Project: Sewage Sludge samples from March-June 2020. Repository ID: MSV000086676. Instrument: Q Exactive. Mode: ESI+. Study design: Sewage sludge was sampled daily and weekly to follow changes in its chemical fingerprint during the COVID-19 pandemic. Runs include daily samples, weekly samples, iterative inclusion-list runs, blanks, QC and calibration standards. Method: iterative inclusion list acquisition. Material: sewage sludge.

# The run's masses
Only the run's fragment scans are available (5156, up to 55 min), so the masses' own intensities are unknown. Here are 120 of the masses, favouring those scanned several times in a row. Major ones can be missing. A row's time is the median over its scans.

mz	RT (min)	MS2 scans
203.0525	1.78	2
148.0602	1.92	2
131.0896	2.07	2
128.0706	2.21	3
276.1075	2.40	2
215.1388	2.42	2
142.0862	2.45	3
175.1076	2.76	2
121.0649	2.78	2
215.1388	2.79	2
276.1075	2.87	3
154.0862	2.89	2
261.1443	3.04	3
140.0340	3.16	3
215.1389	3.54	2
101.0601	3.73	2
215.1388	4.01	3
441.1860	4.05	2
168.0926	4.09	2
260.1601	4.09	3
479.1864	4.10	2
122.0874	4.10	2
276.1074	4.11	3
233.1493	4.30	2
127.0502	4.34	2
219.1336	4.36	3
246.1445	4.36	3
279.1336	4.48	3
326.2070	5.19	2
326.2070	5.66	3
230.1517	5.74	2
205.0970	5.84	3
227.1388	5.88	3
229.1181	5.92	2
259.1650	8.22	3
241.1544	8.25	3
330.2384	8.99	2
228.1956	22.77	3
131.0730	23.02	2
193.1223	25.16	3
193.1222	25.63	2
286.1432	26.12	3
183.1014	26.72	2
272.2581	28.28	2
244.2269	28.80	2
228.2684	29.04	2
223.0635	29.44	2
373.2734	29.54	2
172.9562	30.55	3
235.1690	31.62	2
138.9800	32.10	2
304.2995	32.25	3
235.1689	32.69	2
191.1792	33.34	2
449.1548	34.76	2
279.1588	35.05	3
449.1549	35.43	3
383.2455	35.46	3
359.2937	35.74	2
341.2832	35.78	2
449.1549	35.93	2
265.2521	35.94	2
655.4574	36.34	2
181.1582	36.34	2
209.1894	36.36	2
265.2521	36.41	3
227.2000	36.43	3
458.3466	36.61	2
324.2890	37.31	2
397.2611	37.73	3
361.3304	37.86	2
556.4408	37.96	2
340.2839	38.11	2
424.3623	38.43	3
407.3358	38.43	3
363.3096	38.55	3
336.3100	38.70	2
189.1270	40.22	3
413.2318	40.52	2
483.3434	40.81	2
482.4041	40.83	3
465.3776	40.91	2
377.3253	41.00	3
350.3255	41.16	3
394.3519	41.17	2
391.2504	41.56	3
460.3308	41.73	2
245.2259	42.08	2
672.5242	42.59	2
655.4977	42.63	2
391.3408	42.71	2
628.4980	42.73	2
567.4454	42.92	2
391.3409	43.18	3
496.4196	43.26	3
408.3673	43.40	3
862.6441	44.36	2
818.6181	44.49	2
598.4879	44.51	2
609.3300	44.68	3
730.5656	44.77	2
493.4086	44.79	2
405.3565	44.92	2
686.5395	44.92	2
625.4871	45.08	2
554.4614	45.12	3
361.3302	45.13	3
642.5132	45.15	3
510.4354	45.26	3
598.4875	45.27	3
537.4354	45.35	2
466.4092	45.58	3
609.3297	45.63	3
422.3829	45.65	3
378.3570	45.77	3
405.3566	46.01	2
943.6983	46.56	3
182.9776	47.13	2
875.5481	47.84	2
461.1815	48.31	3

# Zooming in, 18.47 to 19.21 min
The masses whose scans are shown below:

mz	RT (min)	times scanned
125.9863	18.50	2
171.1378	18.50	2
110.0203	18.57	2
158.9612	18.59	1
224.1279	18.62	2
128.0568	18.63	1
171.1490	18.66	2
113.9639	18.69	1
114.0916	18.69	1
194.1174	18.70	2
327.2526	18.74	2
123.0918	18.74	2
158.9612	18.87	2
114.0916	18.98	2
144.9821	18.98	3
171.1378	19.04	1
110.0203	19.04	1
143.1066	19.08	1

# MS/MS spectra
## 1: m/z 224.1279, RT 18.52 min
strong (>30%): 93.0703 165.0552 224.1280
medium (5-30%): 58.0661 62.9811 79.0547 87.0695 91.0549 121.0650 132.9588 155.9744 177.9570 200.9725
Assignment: Tentative composition C12H18NO3+.
Peaks: 224.1280 C12H18NO3+ precursor; 165.0552 C9H9O3+ loss of C3H9N; 121.0650 C8H9O+; 93.0703 C7H9+; 91.0549 C7H7+; 79.0547 C6H7+; 58.0661 C3H8N+

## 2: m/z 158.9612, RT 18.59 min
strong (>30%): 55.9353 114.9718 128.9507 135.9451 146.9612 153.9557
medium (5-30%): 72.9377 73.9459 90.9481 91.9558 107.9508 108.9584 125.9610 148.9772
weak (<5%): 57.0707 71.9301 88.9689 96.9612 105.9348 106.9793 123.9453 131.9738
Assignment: Reads as inorganic or metal-containing ion.

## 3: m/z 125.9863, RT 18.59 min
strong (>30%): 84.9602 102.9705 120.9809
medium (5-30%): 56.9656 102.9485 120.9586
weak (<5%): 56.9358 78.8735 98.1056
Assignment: Reads as inorganic or metal-containing ion.

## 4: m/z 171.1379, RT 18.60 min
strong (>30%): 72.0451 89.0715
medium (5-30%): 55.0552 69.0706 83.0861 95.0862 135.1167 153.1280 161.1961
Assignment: Ion C10H19O2+, likely [M+H]+ of C10H18O2; structure open.

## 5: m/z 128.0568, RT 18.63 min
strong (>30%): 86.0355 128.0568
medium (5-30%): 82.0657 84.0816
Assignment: Tentatively Ammeline, Nc1nc(N)nc(O)n1 (C3H5N5O, [M+H]+). A better scan would help confirm this.
Chance of each structure for C3H5N5O [M+H]+: Ammeline, Nc1nc(N)nc(O)n1: 0.61; none of these: 0.39

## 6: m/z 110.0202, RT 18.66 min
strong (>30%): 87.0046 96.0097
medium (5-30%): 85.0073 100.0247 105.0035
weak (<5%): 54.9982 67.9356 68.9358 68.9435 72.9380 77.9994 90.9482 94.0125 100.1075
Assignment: Reads as inorganic or metal-containing ion.

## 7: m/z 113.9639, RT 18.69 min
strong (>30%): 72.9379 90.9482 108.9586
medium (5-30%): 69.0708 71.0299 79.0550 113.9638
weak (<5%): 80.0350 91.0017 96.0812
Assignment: Reads as iron adduct ion (FeC2H4NO+).

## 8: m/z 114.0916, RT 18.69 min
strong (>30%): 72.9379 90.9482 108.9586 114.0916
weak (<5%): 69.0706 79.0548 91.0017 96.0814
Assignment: Tentative composition C6H12NO+. Much of the strong signal is not assigned to this ion.

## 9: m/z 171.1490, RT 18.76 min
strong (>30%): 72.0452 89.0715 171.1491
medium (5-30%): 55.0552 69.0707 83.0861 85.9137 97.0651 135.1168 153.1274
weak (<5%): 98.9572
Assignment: Tentatively 3-Cyclohexyl-1,1-dimethylurea, CN(C)C(=O)NC1CCCCC1 (C9H18N2O, [M+H]+).
Peaks: 171.1491 C9H19N2O+ precursor; 97.0651 C6H9O+ loss of C3H10N2; 89.0715 C3H9N2O+ loss of C6H10; 83.0861 C6H11+ loss of C3H8N2O; 72.0452 C3H6NO+ loss of C6H13N; 69.0707 C5H9+; 55.0552 C4H7+
Chance of each structure for C9H18N2O [M+H]+: 3-Cyclohexyl-1,1-dimethylurea, CN(C)C(=O)NC1CCCCC1: 0.60; none of these: 0.40

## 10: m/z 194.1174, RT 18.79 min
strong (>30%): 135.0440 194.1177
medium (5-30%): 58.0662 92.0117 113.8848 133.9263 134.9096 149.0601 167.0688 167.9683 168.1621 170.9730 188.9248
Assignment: Composition C11H16NO2+; not identified further. A better scan would help confirm this.

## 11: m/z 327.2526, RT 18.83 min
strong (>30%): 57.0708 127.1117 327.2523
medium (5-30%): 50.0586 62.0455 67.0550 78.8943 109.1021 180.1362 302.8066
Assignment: Tentative composition C19H35O4+.
Peaks: 327.2523 C19H35O4+ precursor; 127.1117 C8H15O+; 109.1021 C8H13+; 67.0550 C5H7+; 57.0708 C4H9+

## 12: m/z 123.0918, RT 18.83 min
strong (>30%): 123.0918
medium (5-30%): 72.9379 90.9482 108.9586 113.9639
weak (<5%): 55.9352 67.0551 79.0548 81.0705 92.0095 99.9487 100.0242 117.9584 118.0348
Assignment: Tentative composition C7H11N2+. The call may need more than this one scan.

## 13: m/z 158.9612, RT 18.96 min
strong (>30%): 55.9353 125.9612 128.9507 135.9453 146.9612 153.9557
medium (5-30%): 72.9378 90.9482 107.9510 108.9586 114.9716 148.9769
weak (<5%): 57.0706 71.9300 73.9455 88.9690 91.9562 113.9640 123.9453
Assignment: Reads as inorganic or metal-containing ion.

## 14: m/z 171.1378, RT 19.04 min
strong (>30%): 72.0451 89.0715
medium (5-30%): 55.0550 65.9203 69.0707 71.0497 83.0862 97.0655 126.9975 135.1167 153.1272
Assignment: Ion C10H19O2+, likely [M+H]+ of C10H18O2; structure open.

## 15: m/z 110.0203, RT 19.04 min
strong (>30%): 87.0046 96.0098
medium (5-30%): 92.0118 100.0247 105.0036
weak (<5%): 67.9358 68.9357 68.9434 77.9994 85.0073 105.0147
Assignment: Reads as inorganic or metal-containing ion.

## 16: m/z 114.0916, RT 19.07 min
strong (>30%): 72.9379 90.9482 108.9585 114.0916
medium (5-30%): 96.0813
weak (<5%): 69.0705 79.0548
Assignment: Tentative composition C6H12NO+. Much of the strong signal is not assigned to this ion.

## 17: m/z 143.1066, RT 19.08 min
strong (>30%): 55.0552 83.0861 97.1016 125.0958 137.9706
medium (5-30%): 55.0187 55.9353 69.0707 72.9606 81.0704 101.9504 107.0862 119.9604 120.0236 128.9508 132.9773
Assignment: Tentatively gamma-Octanolactone, CCCCC1CCC(=O)O1 (C8H14O2, [M+H]+). Class: Lactones.
Peaks: 125.0958 C8H13O+ loss of H2O; 107.0862 C8H11+ loss of 2 H2O; 97.1016 C7H13+ loss of CH2O2; 83.0861 C6H11+ loss of C2H4O2; 81.0704 C6H9+ loss of C2H6O2; 69.0707 C5H9+ loss of C3H6O2; 55.0552 C4H7+ loss of C4H8O2; 55.0187 C3H3O+ loss of C5H12O
Chance of each structure for C8H14O2 [M+H]+: gamma-Octanolactone, CCCCC1CCC(=O)O1: 0.51; CCCC1CCCC(=O)O1: 0.17; none of these: 0.32

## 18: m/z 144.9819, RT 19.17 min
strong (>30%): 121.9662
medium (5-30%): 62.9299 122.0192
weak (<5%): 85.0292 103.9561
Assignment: Reads as inorganic or metal-containing ion.

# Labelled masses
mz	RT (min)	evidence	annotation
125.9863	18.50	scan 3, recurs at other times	probably an inorganic or metal-containing ion (perhaps background, or a peak's tail)
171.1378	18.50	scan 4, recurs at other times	probably C10H18O2 [M+H]+ (perhaps background, or a peak's tail)
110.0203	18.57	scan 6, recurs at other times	probably an inorganic or metal-containing ion (perhaps background, or a peak's tail)
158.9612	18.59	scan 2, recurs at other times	probably an inorganic or metal-containing ion (perhaps background, or a peak's tail)
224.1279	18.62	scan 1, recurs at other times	tentatively C12H18NO3+ (perhaps background, or a peak's tail)
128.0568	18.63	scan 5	tentatively Ammeline, C3H5N5O [M+H]+
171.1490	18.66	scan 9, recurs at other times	tentatively 3-Cyclohexyl-1,1-dimethylurea, C9H18N2O [M+H]+ (perhaps background, or a peak's tail)
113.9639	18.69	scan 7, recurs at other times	probably an iron adduct ion (perhaps background, or a peak's tail)
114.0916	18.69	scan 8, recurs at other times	tentatively C6H12NO+ (the spectrum may be mixed) (perhaps background, or a peak's tail)
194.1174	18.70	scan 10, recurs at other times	probably C11H16NO2+ (perhaps background, or a peak's tail)
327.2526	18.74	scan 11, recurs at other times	tentatively C19H35O4+ (perhaps background, or a peak's tail)
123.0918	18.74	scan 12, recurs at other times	tentatively C7H11N2+ (perhaps background, or a peak's tail)
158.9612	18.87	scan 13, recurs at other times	probably an inorganic or metal-containing ion (perhaps background, or a peak's tail)
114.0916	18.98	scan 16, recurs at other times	tentatively C6H12NO+ (the spectrum may be mixed) (perhaps background, or a peak's tail)
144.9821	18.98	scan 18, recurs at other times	probably an inorganic or metal-containing ion (perhaps background, or a peak's tail)
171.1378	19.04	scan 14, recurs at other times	probably C10H18O2 [M+H]+ (perhaps background, or a peak's tail)
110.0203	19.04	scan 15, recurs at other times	probably an inorganic or metal-containing ion (perhaps background, or a peak's tail)
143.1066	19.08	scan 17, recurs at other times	tentatively gamma-Octanolactone, C8H14O2 [M+H]+ (perhaps background, or a peak's tail)